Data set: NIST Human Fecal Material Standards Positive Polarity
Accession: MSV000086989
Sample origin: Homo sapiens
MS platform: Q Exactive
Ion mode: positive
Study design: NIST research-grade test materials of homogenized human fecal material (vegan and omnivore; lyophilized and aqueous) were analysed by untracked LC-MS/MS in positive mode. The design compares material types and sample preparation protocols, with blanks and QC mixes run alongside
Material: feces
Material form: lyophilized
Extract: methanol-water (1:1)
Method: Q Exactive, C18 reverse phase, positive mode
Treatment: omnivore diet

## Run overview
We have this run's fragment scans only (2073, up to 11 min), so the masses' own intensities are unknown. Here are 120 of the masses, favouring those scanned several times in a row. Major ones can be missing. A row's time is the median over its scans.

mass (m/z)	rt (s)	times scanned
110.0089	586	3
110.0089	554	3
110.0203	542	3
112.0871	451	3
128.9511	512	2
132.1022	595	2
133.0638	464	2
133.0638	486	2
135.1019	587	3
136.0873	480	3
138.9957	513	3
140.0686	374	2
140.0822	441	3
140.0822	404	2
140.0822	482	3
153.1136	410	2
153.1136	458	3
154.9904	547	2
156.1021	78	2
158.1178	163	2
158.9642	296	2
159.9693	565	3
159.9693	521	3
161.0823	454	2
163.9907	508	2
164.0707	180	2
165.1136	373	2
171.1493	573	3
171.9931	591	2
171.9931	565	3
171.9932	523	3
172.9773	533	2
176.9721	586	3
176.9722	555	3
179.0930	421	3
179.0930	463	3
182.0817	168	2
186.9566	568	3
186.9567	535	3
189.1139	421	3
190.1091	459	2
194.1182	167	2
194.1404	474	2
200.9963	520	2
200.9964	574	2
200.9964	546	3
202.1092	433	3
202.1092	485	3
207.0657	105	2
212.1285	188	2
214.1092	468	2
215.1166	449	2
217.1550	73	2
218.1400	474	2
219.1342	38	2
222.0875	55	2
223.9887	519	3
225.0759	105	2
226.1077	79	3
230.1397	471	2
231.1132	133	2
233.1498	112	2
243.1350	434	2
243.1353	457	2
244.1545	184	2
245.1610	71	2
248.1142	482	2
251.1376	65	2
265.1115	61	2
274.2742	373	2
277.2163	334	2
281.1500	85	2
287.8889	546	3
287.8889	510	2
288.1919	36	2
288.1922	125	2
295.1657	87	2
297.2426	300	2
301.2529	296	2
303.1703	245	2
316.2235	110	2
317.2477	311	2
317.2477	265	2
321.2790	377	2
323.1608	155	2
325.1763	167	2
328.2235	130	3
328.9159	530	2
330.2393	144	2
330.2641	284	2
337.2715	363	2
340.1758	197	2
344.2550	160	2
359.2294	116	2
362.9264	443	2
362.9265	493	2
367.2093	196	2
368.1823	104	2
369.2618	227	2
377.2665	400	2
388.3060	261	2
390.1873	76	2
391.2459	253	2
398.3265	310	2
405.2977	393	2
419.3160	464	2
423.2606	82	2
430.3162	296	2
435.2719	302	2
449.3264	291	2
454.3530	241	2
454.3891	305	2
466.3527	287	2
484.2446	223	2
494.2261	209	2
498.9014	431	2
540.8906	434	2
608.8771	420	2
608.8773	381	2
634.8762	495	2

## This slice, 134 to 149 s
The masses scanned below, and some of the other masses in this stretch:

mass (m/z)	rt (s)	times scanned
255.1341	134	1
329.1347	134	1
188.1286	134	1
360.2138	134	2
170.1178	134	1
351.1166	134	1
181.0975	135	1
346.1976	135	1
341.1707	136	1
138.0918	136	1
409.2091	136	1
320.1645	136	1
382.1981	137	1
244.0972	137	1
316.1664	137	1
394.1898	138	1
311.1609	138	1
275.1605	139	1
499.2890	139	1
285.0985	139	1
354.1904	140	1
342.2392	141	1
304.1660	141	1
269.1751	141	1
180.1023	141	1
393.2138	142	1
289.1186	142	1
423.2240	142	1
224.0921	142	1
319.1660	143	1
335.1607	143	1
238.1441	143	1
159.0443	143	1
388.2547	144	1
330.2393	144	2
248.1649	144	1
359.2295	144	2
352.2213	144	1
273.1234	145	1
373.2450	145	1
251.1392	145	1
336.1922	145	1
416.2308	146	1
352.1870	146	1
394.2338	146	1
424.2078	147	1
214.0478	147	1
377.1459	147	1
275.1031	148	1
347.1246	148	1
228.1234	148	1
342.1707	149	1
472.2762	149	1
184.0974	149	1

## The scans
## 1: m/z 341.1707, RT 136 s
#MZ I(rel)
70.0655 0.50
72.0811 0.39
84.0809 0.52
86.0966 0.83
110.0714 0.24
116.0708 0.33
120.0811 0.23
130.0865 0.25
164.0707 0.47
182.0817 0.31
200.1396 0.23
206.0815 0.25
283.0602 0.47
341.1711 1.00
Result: Ion C16H25N2O6+, likely [M+H]+ of C16H24N2O6; structure open.
Peak assignments:
341.1711 = C16H25N2O6+ (precursor)
206.0815 = C11H12NO3+
182.0817 = C9H12NO3+
164.0707 = C9H10NO2+
130.0865 = C6H12NO2+
120.0811 = C8H10N+
116.0708 = C5H10NO2+
86.0966 = C5H12N+
84.0809 = C5H10N+
72.0811 = C4H10N+
70.0655 = C4H8N+

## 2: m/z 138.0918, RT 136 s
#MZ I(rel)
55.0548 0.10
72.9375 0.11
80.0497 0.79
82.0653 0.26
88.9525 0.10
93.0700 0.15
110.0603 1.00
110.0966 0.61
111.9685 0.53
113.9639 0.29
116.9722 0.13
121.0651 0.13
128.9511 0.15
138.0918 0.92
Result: Ion formula probably C8H12NO+. A better scan would help confirm this.
Peak assignments:
138.0918 = C8H12NO+ (precursor)
121.0651 = C8H9O+ (loss of NH3)
110.0966 = C7H12N+ (loss of CO)
110.0603 = C6H8NO+ (loss of C2H4)
93.0700 = C7H9+ (loss of CH3NO)
82.0653 = C5H8N+ (loss of C3H4O)
80.0497 = C5H6N+ (loss of C3H6O)
55.0548 = C4H7+ (loss of C4H5NO)

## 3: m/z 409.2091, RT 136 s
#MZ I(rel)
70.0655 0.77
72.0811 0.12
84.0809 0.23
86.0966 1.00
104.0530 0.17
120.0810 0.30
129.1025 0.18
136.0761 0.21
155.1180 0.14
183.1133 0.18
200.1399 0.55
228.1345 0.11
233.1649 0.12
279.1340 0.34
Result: Tentatively Asn-Ile-Tyr, CCC(C)C(NC(=O)C(N)CC(N)=O)C(=O)NC(Cc1ccc(O)cc1)C(=O)O or a related isomer (C19H28N4O6, [M+H]+). Class: Polypeptides.
Ranked candidates for C19H28N4O6 [M+H]+:
Asn-Ile-Tyr, CCC(C)C(NC(=O)C(N)CC(N)=O)C(=O)NC(Cc1ccc(O)cc1)C(=O)O: 0.17
Asn-Leu-Tyr, CC(C)CC(NC(=O)C(N)CC(N)=O)C(=O)NC(Cc1ccc(O)cc1)C(=O)O: 0.04
Ile-Asn-Tyr, CCC(C)C(N)C(=O)NC(CC(N)=O)C(=O)NC(Cc1ccc(O)cc1)C(=O)O: 0.04
something else: 0.75
Peak assignments:
279.1340 = C14H19N2O4+
233.1649 = C14H21N2O+
228.1345 = C10H18N3O3+
200.1399 = C9H18N3O2+
183.1133 = C9H15N2O2+
155.1180 = C8H15N2O+
136.0761 = C8H10NO+
129.1025 = C6H13N2O+
120.0810 = C8H10N+
86.0966 = C5H12N+
84.0809 = C5H10N+
72.0811 = C4H10N+
70.0655 = C4H8N+

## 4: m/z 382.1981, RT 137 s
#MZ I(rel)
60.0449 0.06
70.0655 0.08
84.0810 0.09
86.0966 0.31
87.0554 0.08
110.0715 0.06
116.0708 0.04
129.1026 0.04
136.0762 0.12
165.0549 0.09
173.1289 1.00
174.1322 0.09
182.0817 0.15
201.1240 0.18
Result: Ion C18H28N3O6+, likely [M+H]+ of C18H27N3O6; structure open. Class: Polypeptides.
Peak assignments:
201.1240 = C9H17N2O3+
182.0817 = C9H12NO3+
173.1289 = C8H17N2O2+
165.0549 = C9H9O3+
136.0762 = C8H10NO+
110.0715 = C5H8N3+
87.0554 = C3H7N2O+
86.0966 = C5H12N+
84.0810 = C5H10N+
70.0655 = C4H8N+
60.0449 = C2H6NO+

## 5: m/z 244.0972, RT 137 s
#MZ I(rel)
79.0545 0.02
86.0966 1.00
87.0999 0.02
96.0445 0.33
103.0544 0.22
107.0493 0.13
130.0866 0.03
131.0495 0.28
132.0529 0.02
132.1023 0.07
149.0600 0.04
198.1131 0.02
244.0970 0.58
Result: Ion formula probably C14H14NO3+.

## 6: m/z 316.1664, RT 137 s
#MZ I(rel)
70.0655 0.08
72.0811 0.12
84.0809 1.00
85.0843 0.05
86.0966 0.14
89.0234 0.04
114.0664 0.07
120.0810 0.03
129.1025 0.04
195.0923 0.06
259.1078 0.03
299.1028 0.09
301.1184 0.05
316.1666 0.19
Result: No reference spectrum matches. Candidate ion formulas, none certain: C17H22N3O3+ 0.56. Top candidate: [M+H]+ of C17H21N3O3. Under C17H22N3O3+: fragment formulas: 195.0923 C13H11N2+, 114.0664 C4H8N3O+, 86.0966 C5H12N+, 84.0809 C5H10N+, 72.0811 C4H10N+, 70.0655 C4H8N+.

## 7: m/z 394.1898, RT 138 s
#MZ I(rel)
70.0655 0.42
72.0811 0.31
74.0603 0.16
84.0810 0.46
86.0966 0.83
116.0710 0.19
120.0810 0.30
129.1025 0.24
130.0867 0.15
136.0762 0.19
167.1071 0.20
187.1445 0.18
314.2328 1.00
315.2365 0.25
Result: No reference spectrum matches. Formula: undetermined. Neutral losses: SO3 to 314.2328. Low-mass fragments fit 167.1071 C10H15O2+, 136.0762 C8H10NO+, 130.0867 C6H12NO2+, 129.1025 C6H13N2O+, 120.0810 C8H10N+, 116.0710 C5H10NO2+, 86.0966 C5H12N+, 84.0810 C5H10N+, 74.0603 C3H8NO+, 72.0811 C4H10N+, 70.0655 C4H8N+.

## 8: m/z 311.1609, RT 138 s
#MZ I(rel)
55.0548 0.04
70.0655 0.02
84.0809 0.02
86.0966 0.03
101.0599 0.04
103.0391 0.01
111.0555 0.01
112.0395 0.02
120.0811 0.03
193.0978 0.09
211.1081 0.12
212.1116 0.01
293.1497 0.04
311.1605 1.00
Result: Ion formula probably C15H23N2O5+.
Ranked candidates for C15H22N2O5 [M+H]+:
5-[[3-(4-carboxybutoxy)-2-pyridinyl]amino]pentanoic acid, O=C(O)CCCCNc1ncccc1OCCCCC(=O)O: 0.31
O=C(O)CCCCN(CCCCC(=O)O)c1ncccc1O (in silico): 0.03
something else: 0.66
Peak assignments:
311.1605 = C15H23N2O5+ (precursor)
293.1497 = C15H21N2O4+ (loss of H2O)
211.1081 = C10H15N2O3+
193.0978 = C10H13N2O2+
120.0811 = C8H10N+
112.0395 = C5H6NO2+
111.0555 = C5H7N2O+
103.0391 = C4H7O3+
101.0599 = C5H9O2+
86.0966 = C5H12N+
84.0809 = C5H10N+
70.0655 = C4H8N+
55.0548 = C4H7+

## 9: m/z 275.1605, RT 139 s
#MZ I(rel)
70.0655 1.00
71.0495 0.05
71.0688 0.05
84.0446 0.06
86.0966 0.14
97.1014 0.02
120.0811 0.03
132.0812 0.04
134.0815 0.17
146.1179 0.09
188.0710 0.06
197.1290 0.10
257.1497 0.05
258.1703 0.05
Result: Ion C12H23N2O5+, likely [M+H]+ of C12H22N2O5; structure open. Class: Carboxylic acids and derivatives.
Peak assignments:
257.1497 = C12H21N2O4+ (loss of H2O)
197.1290 = C10H17N2O2+ (loss of C2H6O3)
146.1179 = C7H16NO2+
134.0815 = C5H12NO3+
86.0966 = C5H12N+
84.0446 = C4H6NO+
71.0495 = C4H7O+
70.0655 = C4H8N+

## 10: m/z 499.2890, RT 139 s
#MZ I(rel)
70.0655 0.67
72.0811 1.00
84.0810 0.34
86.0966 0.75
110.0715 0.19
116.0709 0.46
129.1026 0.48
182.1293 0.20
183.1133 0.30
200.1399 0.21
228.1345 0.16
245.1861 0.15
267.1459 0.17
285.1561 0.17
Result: Ion C22H39N6O7+, likely [M+H]+ of C22H38N6O7; structure open.
Ranked candidates for C22H38N6O7 [M+H]+:
CC(C)C(NC(=O)C(N)CCC(N)=O)C(=O)NCC(=O)NC(C(=O)N1CCCC1C(=O)O)C(C)C (in silico): 0.11
something else: 0.89
Peak assignments:
285.1561 = C12H21N4O4+
267.1459 = C12H19N4O3+
245.1861 = C12H25N2O3+
228.1345 = C10H18N3O3+
200.1399 = C9H18N3O2+
183.1133 = C9H15N2O2+
182.1293 = C9H16N3O+
129.1026 = C6H13N2O+
116.0709 = C5H10NO2+
110.0715 = C5H8N3+
86.0966 = C5H12N+
84.0810 = C5H10N+
72.0811 = C4H10N+
70.0655 = C4H8N+

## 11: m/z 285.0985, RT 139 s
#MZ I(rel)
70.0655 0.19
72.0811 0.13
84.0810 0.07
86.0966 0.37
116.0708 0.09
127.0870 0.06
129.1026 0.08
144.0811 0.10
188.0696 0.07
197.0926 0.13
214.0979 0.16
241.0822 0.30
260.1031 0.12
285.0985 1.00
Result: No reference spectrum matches. Formula: undetermined. Low-mass fragments fit 144.0811 C10H10N+, 129.1026 C6H13N2O+, 127.0870 C6H11N2O+, 116.0708 C5H10NO2+, 86.0966 C5H12N+, 84.0810 C5H10N+, 72.0811 C4H10N+, 70.0655 C4H8N+.

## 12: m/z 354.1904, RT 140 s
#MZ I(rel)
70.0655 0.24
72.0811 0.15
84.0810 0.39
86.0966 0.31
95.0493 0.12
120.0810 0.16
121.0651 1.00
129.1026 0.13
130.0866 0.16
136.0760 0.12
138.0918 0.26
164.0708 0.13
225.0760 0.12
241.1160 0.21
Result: Ion C18H28NO6+, likely [M+H]+ of C18H27NO6; structure open. Class: Phenols.
Peak assignments:
225.0760 = C11H13O5+
164.0708 = C9H10NO2+
138.0918 = C8H12NO+
136.0760 = C8H10NO+
130.0866 = C6H12NO2+
121.0651 = C8H9O+
120.0810 = C8H10N+
95.0493 = C6H7O+
86.0966 = C5H12N+
84.0810 = C5H10N+
72.0811 = C4H10N+
70.0655 = C4H8N+

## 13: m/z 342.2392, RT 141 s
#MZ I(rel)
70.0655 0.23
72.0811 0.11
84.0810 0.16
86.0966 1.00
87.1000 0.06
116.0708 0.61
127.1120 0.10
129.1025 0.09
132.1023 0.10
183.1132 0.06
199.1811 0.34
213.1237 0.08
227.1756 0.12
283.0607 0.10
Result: Tentatively Leu-Ile-Pro, CCC(C)C(NC(=O)C(N)CC(C)C)C(=O)N1CCCC1C(=O)O or a related isomer (C17H31N3O4, [M+H]+).
Peak assignments:
227.1756 = C12H23N2O2+
213.1237 = C10H17N2O3+
199.1811 = C11H23N2O+
183.1132 = C9H15N2O2+
132.1023 = C6H14NO2+
129.1025 = C6H13N2O+
127.1120 = C8H15O+
116.0708 = C5H10NO2+
86.0966 = C5H12N+
84.0810 = C5H10N+
72.0811 = C4H10N+
70.0655 = C4H8N+

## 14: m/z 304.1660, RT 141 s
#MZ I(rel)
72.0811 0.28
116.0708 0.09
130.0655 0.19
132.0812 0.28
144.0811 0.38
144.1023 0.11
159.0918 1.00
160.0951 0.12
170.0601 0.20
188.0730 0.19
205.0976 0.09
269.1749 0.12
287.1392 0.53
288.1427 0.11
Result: [M+H]+ of C16H21N3O3; probably Val-trp, CC(C)C(N)C(=O)NC(Cc1c[nH]c2ccccc12)C(=O)O or a near isomer. Class: Carboxylic acids and derivatives.
Peak assignments:
287.1392 = C16H19N2O3+ (loss of NH3)
205.0976 = C11H13N2O2+ (loss of C5H9NO)
170.0601 = C11H8NO+
159.0918 = C10H11N2+
144.1023 = C7H14NO2+
144.0811 = C10H10N+
132.0812 = C9H10N+
130.0655 = C9H8N+
116.0708 = C5H10NO2+
72.0811 = C4H10N+

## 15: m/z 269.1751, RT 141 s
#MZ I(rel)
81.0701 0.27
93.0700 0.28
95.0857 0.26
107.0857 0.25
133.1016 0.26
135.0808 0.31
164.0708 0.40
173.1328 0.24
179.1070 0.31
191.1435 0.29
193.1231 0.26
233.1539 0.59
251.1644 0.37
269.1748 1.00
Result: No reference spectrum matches. Formula: undetermined. Neutral losses: H2O to 251.1644, 2 H2O to 233.1539. Low-mass fragments fit 135.0808 C9H11O+, 133.1016 C10H13+, 107.0857 C8H11+, 95.0857 C7H11+, 93.0700 C7H9+, 81.0701 C6H9+.

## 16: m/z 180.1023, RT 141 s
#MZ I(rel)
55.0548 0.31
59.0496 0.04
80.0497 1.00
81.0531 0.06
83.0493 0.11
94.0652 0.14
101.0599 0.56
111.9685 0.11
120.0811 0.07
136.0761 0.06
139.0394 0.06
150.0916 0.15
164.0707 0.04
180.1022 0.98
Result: Ion formula C10H14NO2+; adduct and structure open. May be an in-source fragment.
Peak assignments:
180.1022 = C10H14NO2+ (precursor)
150.0916 = C9H12NO+ (loss of CH2O)
136.0761 = C8H10NO+ (loss of C2H4O)
120.0811 = C8H10N+ (loss of C2H4O2)
101.0599 = C5H9O2+ (loss of C5H5N)
94.0652 = C6H8N+ (loss of C4H6O2)
83.0493 = C5H7O+ (loss of C5H7NO)
80.0497 = C5H6N+
55.0548 = C4H7+

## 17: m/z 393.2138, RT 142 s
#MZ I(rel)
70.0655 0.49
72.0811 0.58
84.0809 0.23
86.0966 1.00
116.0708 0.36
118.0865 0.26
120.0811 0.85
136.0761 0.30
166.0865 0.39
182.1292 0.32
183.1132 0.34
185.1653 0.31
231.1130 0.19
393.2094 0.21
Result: Tentatively Leu-Phe-Asn, CC(C)CC(N)C(=O)NC(Cc1ccccc1)C(=O)NC(CC(N)=O)C(=O)O or a related isomer (C19H28N4O5, [M+H]+). Class: Polypeptides.
Peak assignments:
393.2094 = C19H29N4O5+ (precursor)
231.1130 = C13H15N2O2+
185.1653 = C10H21N2O+
183.1132 = C9H15N2O2+
182.1292 = C9H16N3O+
166.0865 = C9H12NO2+
136.0761 = C8H10NO+
120.0811 = C8H10N+
118.0865 = C5H12NO2+
116.0708 = C5H10NO2+
86.0966 = C5H12N+
84.0809 = C5H10N+
72.0811 = C4H10N+
70.0655 = C4H8N+

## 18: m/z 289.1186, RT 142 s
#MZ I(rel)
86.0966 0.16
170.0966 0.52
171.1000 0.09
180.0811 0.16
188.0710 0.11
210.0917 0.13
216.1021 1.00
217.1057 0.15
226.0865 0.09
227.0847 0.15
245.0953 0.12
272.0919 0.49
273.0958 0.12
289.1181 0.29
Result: Ion formula C15H17N2O4+; adduct and structure open. Class: Harmala alkaloids.
Peak assignments:
289.1181 = C15H17N2O4+ (precursor)
272.0919 = C15H14NO4+ (loss of NH3)
226.0865 = C14H12NO2+ (loss of CH5NO2)
216.1021 = C13H14NO2+ (loss of C2H3NO2)
210.0917 = C14H12NO+ (loss of CH5NO3)
188.0710 = C11H10NO2+
180.0811 = C13H10N+
170.0966 = C12H12N+
86.0966 = C5H12N+

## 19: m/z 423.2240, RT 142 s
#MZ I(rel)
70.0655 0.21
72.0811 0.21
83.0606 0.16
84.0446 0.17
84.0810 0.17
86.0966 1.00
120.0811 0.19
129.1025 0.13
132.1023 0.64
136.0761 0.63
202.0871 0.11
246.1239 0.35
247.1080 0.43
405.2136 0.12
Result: Ion C20H31N4O6+, likely [M+H]+ of C20H30N4O6; structure open. Class: Polypeptides.
Ranked candidates for C20H30N4O6 [M+H]+:
Gln-Tyr-Leu, CC(C)CC(NC(=O)C(Cc1ccc(O)cc1)NC(=O)C(N)CCC(N)=O)C(=O)O: 0.17
Gln-Tyr-Ile, CCC(C)C(NC(=O)C(Cc1ccc(O)cc1)NC(=O)C(N)CCC(N)=O)C(=O)O: 0.14
something else: 0.69
Peak assignments:
405.2136 = C20H29N4O5+ (loss of H2O)
247.1080 = C13H15N2O3+
246.1239 = C13H16N3O2+
202.0871 = C12H12NO2+
136.0761 = C8H10NO+
132.1023 = C6H14NO2+
129.1025 = C6H13N2O+
120.0811 = C8H10N+
86.0966 = C5H12N+
84.0810 = C5H10N+
84.0446 = C4H6NO+
83.0606 = C4H7N2+
72.0811 = C4H10N+
70.0655 = C4H8N+

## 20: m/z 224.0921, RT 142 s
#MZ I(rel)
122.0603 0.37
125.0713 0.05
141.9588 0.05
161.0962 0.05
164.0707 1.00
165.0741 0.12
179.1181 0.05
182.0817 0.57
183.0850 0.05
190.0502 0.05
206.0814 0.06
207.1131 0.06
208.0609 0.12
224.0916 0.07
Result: Ion formula C11H14NO4+; adduct and structure open.
Peak assignments:
224.0916 = C11H14NO4+ (precursor)
208.0609 = C10H10NO4+ (loss of CH4)
206.0814 = C11H12NO3+ (loss of H2O)
190.0502 = C10H8NO3+
182.0817 = C9H12NO3+ (loss of C2H2O)
164.0707 = C9H10NO2+ (loss of C2H4O2)
122.0603 = C7H8NO+

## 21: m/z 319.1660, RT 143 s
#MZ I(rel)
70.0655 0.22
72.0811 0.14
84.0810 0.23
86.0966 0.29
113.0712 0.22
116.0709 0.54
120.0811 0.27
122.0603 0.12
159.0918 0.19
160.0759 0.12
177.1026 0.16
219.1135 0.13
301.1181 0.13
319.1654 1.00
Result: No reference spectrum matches. Candidate ion formulas, none certain: C17H23N2O4+ 0.28. Low-mass fragments fit 159.0918 C10H11N2+, 122.0603 C7H8NO+, 120.0811 C8H10N+, 116.0709 C5H10NO2+, 113.0712 C5H9N2O+, 86.0966 C5H12N+, 84.0810 C5H10N+, 72.0811 C4H10N+, 70.0655 C4H8N+.

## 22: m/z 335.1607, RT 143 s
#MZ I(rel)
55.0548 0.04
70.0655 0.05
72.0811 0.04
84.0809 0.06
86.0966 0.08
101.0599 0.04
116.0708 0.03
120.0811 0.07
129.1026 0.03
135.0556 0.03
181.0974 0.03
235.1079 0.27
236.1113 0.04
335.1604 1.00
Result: Ion formula probably C17H23N2O5+. Another ion of the same compound would help confirm this.
Peak assignments:
335.1604 = C17H23N2O5+ (precursor)
235.1079 = C12H15N2O3+
181.0974 = C9H13N2O2+
135.0556 = C7H7N2O+
129.1026 = C6H13N2O+
120.0811 = C8H10N+
116.0708 = C5H10NO2+
101.0599 = C5H9O2+
86.0966 = C5H12N+
84.0809 = C5H10N+
72.0811 = C4H10N+
70.0655 = C4H8N+
55.0548 = C4H7+

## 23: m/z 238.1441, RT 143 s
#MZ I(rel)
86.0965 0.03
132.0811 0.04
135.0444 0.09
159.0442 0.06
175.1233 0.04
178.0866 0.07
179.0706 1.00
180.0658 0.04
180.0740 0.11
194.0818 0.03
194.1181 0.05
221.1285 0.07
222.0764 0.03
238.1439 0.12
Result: Ion C13H20NO3+, likely [M]+ of C13H20NO3; structure open.
Peak assignments:
238.1439 = C13H20NO3+ (precursor)
194.1181 = C11H16NO2+ (loss of C2H4O)
179.0706 = C10H11O3+ (loss of C3H9N)
178.0866 = C10H12NO2+ (loss of C3H8O)
135.0444 = C8H7O2+
132.0811 = C9H10N+

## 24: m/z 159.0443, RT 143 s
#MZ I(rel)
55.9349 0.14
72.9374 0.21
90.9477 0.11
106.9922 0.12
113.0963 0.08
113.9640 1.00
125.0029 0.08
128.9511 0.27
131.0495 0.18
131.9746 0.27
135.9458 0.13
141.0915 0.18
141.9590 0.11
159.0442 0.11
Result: Ion formula probably C10H7O2+. The call may need more than this one scan. Some main peaks are unassigned, so the spectrum may be mixed.

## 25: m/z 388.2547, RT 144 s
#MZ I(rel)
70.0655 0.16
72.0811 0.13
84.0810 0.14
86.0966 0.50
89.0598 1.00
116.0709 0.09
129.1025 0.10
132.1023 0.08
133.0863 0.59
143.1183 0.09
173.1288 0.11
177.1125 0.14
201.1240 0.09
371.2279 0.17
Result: Ion formula C16H38NO9+; adduct and structure open.
Peak assignments:
371.2279 = C16H35O9+ (loss of NH3)
177.1125 = C8H17O4+
133.0863 = C6H13O3+
89.0598 = C4H9O2+

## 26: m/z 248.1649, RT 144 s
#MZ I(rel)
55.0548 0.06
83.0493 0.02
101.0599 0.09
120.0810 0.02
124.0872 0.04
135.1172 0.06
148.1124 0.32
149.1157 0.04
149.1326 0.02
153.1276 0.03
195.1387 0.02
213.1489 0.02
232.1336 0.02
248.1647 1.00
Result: Ion formula C15H22NO2+; adduct and structure open.
Peak assignments:
248.1647 = C15H22NO2+ (precursor)
232.1336 = C14H18NO2+ (loss of CH4)
195.1387 = C12H19O2+ (loss of C3H3N)
153.1276 = C10H17O+ (loss of C5H5NO)
149.1326 = C11H17+ (loss of C4H5NO2)
148.1124 = C10H14N+
135.1172 = C10H15+
120.0810 = C8H10N+
101.0599 = C5H9O2+
83.0493 = C5H7O+
55.0548 = C4H7+

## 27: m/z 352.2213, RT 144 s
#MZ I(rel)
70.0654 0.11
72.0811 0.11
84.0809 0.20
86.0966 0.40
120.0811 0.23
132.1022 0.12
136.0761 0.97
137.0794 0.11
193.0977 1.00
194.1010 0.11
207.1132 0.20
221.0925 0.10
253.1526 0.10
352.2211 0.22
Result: Ion formula probably C16H31N3NaO4+.
Peak assignments:
352.2211 = C16H31N3NaO4+ (precursor)
253.1526 = C11H22N2NaO3+ (loss of C5H9NO)
193.0977 = C10H13N2O2+
136.0761 = C8H10NO+
132.1022 = C6H14NO2+
120.0811 = C8H10N+
86.0966 = C5H12N+
84.0809 = C5H10N+
72.0811 = C4H10N+
70.0654 = C4H8N+

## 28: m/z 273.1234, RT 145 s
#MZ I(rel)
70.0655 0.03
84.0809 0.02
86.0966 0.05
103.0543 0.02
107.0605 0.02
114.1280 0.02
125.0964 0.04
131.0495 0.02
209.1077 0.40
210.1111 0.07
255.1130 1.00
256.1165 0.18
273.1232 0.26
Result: Ion C15H17N2O3+, likely [M+H]+ of C15H16N2O3; structure open. Class: Carboxylic acids and derivatives.
Peak assignments:
273.1232 = C15H17N2O3+ (precursor)
255.1130 = C15H15N2O2+ (loss of H2O)
209.1077 = C14H13N2+ (loss of CH2O2 + H2O)
86.0966 = C5H12N+

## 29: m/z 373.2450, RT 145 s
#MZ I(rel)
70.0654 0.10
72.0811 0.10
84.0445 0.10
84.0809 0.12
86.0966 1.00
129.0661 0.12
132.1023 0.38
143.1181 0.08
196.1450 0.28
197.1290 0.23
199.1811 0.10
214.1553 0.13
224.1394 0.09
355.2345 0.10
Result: Ion C17H33N4O5+, likely [M+H]+ of C17H32N4O5; structure open.
Ranked candidates for C17H32N4O5 [M+H]+:
Gln-Ile-Leu, CCC(C)C(NC(=O)C(N)CCC(N)=O)C(=O)NC(CC(C)C)C(=O)O: 0.08
Gln-Leu-Ile, CCC(C)C(NC(=O)C(CC(C)C)NC(=O)C(N)CCC(N)=O)C(=O)O: 0.05
Gln-Leu-Leu, CC(C)CC(NC(=O)C(CC(C)C)NC(=O)C(N)CCC(N)=O)C(=O)O: 0.05
something else: 0.82
Peak assignments:
355.2345 = C17H31N4O4+ (loss of H2O)
224.1394 = C11H18N3O2+
214.1553 = C10H20N3O2+
199.1811 = C11H23N2O+
197.1290 = C10H17N2O2+
196.1450 = C10H18N3O+
143.1181 = C7H15N2O+
132.1023 = C6H14NO2+
129.0661 = C5H9N2O2+
86.0966 = C5H12N+
84.0809 = C5H10N+
84.0445 = C4H6NO+
72.0811 = C4H10N+
70.0654 = C4H8N+

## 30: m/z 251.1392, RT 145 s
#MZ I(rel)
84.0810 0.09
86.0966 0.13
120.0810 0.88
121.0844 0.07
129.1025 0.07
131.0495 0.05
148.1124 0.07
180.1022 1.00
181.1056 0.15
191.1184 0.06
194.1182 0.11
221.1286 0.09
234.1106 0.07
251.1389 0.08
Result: Tentatively COC(=O)C(Cc1ccccc1)NC(=O)C(C)N or a related isomer (C13H18N2O3, [M+H]+).
Peak assignments:
251.1389 = C13H19N2O3+ (precursor)
221.1286 = C12H17N2O2+ (loss of CH2O)
194.1182 = C11H16NO2+ (loss of C2H3NO)
191.1184 = C11H15N2O+ (loss of C2H4O2)
180.1022 = C10H14NO2+ (loss of C3H5NO)
148.1124 = C10H14N+
131.0495 = C9H7O+
129.1025 = C6H13N2O+
120.0810 = C8H10N+
86.0966 = C5H12N+
84.0810 = C5H10N+

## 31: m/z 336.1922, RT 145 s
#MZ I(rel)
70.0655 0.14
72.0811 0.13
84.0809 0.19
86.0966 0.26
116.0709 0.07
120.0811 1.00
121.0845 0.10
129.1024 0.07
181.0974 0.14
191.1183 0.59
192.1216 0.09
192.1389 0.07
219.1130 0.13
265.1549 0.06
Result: Tentatively Ala-Phe-Val, CC(N)C(=O)NC(Cc1ccccc1)C(=O)NC(C(=O)O)C(C)C or a related isomer (C17H25N3O4, [M+H]+).
Peak assignments:
265.1549 = C14H21N2O3+ (loss of C3H5NO)
219.1130 = C12H15N2O2+
192.1389 = C12H18NO+
191.1183 = C11H15N2O+
181.0974 = C9H13N2O2+
129.1024 = C6H13N2O+
120.0811 = C8H10N+
116.0709 = C5H10NO2+
86.0966 = C5H12N+
84.0809 = C5H10N+
72.0811 = C4H10N+
70.0655 = C4H8N+

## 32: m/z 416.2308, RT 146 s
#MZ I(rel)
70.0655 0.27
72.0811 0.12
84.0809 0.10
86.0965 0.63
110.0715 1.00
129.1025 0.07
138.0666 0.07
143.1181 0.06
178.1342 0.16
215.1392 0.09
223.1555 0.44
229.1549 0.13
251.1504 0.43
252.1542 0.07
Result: Tentatively CC(C)CC(NC(=O)C(N)Cc1cnc[nH]1)C(=O)NC(Cc1ccccc1)C(=O)O or a related isomer (C21H29N5O4, [M+H]+).
Ranked candidates for C21H29N5O4 [M+H]+:
CC(C)CC(NC(=O)C(N)Cc1cnc[nH]1)C(=O)NC(Cc1ccccc1)C(=O)O: 0.13
CC(C)CC(N)C(=O)NC(Cc1cnc[nH]1)C(=O)NC(Cc1ccccc1)C(=O)O: 0.09
CCC(C)C(NC(=O)C(N)Cc1cnc[nH]1)C(=O)NC(Cc1ccccc1)C(=O)O: 0.06
something else: 0.72
Peak assignments:
251.1504 = C12H19N4O2+
229.1549 = C11H21N2O3+
223.1555 = C11H19N4O+
215.1392 = C10H19N2O3+
178.1342 = C10H16N3+
143.1181 = C7H15N2O+
138.0666 = C6H8N3O+
129.1025 = C6H13N2O+
110.0715 = C5H8N3+
86.0965 = C5H12N+
84.0809 = C5H10N+
72.0811 = C4H10N+
70.0655 = C4H8N+

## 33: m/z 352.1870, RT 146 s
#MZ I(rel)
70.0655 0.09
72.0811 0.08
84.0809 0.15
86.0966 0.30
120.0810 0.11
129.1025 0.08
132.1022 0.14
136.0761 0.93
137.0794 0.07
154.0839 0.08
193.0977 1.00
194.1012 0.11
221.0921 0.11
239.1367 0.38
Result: Ion C17H26N3O5+, likely [M+H]+ of C17H25N3O5; structure open.
Ranked candidates for C17H25N3O5 [M+H]+:
Gly-Tyr-Leu, CC(C)CC(NC(=O)C(Cc1ccc(O)cc1)NC(=O)CN)C(=O)O: 0.23
Gly-Tyr-Ile, CCC(C)C(NC(=O)C(Cc1ccc(O)cc1)NC(=O)CN)C(=O)O: 0.17
something else: 0.60
Peak assignments:
221.0921 = C11H13N2O3+
193.0977 = C10H13N2O2+
136.0761 = C8H10NO+
132.1022 = C6H14NO2+
129.1025 = C6H13N2O+
120.0810 = C8H10N+
86.0966 = C5H12N+
84.0809 = C5H10N+
72.0811 = C4H10N+
70.0655 = C4H8N+

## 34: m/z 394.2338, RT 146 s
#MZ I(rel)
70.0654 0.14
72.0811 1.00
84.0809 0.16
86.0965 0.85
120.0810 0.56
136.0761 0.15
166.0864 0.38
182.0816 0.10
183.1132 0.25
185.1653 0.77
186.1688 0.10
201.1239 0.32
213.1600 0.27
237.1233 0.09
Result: Tentatively Val-Leu-Tyr, CC(C)CC(NC(=O)C(N)C(C)C)C(=O)NC(Cc1ccc(O)cc1)C(=O)O or a related isomer (C20H31N3O5, [M+H]+). Class: Polypeptides.
Peak assignments:
237.1233 = C12H17N2O3+
213.1600 = C11H21N2O2+
201.1239 = C9H17N2O3+
185.1653 = C10H21N2O+
183.1132 = C9H15N2O2+
182.0816 = C9H12NO3+
166.0864 = C9H12NO2+
136.0761 = C8H10NO+
120.0810 = C8H10N+
86.0965 = C5H12N+
84.0809 = C5H10N+
72.0811 = C4H10N+
70.0654 = C4H8N+

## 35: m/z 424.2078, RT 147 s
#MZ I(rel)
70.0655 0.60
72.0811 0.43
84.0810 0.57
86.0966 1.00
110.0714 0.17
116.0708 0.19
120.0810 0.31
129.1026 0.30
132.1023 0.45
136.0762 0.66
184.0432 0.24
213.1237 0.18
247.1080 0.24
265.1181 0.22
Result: Tentatively Glu-Leu-Tyr, CC(C)CC(NC(=O)C(N)CCC(=O)O)C(=O)NC(Cc1ccc(O)cc1)C(=O)O or a related isomer (C20H29N3O7, [M+H]+). A better scan would help confirm this.
Ranked candidates for C20H29N3O7 [M+H]+:
Glu-Leu-Tyr, CC(C)CC(NC(=O)C(N)CCC(=O)O)C(=O)NC(Cc1ccc(O)cc1)C(=O)O: 0.06
Leu-Glu-Tyr, CC(C)CC(N)C(=O)NC(CCC(=O)O)C(=O)NC(Cc1ccc(O)cc1)C(=O)O: 0.04
Glu-Ile-Tyr, CCC(C)C(NC(=O)C(N)CCC(=O)O)C(=O)NC(Cc1ccc(O)cc1)C(=O)O: 0.03
Ile-Glu-Tyr, CCC(C)C(N)C(=O)NC(CCC(=O)O)C(=O)NC(Cc1ccc(O)cc1)C(=O)O: 0.03
something else: 0.84
Peak assignments:
265.1181 = C13H17N2O4+
247.1080 = C13H15N2O3+
213.1237 = C10H17N2O3+
136.0762 = C8H10NO+
132.1023 = C6H14NO2+
129.1026 = C6H13N2O+
120.0810 = C8H10N+
116.0708 = C5H10NO2+
110.0714 = C5H8N3+
86.0966 = C5H12N+
84.0810 = C5H10N+
72.0811 = C4H10N+
70.0655 = C4H8N+

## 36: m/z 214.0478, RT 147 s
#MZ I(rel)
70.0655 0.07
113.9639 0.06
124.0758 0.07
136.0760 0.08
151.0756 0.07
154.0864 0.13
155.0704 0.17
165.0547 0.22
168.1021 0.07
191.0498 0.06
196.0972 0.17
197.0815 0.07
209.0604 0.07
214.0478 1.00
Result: Ion formula C10H9NNaO3+; adduct and structure open. Another ion of the same compound would help confirm this.

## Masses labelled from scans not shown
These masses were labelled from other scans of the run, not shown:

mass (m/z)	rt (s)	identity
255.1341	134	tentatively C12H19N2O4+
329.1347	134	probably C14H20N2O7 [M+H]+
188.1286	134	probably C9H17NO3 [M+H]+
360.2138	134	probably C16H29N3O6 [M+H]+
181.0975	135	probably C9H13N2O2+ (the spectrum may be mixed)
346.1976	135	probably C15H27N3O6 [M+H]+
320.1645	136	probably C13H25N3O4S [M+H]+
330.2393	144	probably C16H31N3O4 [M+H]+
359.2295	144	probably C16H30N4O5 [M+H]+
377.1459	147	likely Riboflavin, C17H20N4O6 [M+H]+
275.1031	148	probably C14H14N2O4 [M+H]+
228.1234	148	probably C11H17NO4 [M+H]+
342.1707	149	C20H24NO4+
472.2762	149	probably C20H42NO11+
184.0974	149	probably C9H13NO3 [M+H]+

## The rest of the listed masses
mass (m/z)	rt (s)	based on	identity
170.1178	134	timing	probably [M+H-H2O]+ of the molecule that gives 188.1286 (C9H17NO3)
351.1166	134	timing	probably [M+Na]+ of the molecule that gives 329.1347 (C14H20N2O7)
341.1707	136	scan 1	probably C16H24N2O6 [M+H]+
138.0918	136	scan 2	tentatively C8H12NO+
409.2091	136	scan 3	tentatively Asn-Ile-Tyr or an isomer, C19H28N4O6 [M+H]+
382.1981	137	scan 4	probably C18H27N3O6 [M+H]+
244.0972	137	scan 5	tentatively C14H14NO3+
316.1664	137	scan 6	unknown
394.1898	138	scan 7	unknown
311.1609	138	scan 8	tentatively C15H23N2O5+
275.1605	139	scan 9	probably C12H22N2O5 [M+H]+
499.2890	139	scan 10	probably C22H38N6O7 [M+H]+
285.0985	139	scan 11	unknown
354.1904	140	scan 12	probably C18H27NO6 [M+H]+
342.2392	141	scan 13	tentatively Leu-Ile-Pro or an isomer, C17H31N3O4 [M+H]+
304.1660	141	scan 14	likely Val-trp or an isomer, C16H21N3O3 [M+H]+
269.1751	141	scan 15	unknown
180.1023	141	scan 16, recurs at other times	C10H14NO2+ (perhaps background, or a peak's tail)
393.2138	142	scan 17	tentatively Leu-Phe-Asn or an isomer, C19H28N4O5 [M+H]+
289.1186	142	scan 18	C15H17N2O4+
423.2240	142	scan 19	probably C20H30N4O6 [M+H]+
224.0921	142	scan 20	C11H14NO4+
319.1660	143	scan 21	unknown
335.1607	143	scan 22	tentatively C17H23N2O5+
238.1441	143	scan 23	probably C13H20NO3 [M]+
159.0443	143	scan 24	tentatively C10H7O2+ (the spectrum may be mixed)
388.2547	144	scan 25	C16H38NO9+
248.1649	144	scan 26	C15H22NO2+
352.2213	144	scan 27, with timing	probably [M+Na]+ of the molecule that gives 330.2393 (C16H31N3O4)
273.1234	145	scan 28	probably C15H16N2O3 [M+H]+
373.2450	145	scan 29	probably C17H32N4O5 [M+H]+
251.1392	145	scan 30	tentatively COC(=O)C(Cc1ccccc1)NC(=O)C(C)N or an isomer, C13H18N2O3 [M+H]+
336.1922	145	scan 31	tentatively Ala-Phe-Val or an isomer, C17H25N3O4 [M+H]+
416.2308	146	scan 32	tentatively CC(C)CC(NC(=O)C(N)Cc1cnc[nH]1)C(=O)NC(Cc1ccccc1)C(=O)O or an isomer, C21H29N5O4 [M+H]+
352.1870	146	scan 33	probably C17H25N3O5 [M+H]+
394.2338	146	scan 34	tentatively Val-Leu-Tyr or an isomer, C20H31N3O5 [M+H]+
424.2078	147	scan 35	tentatively Glu-Leu-Tyr or an isomer, C20H29N3O7 [M+H]+
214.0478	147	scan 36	probably C10H9NNaO3+
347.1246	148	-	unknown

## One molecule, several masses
- At 134 s, 2 masses probably come from one molecule, C14H20N2O7: 329.1347 [M+H]+ and 351.1166 [M+Na]+.
- At 134 s, 2 masses probably come from one molecule, C9H17NO3: 188.1286 [M+H]+ and 170.1178 [M+H-H2O]+.
- At 144 s, 2 masses probably come from one molecule, C16H31N3O4: 330.2393 [M+H]+ and 352.2213 [M+Na]+.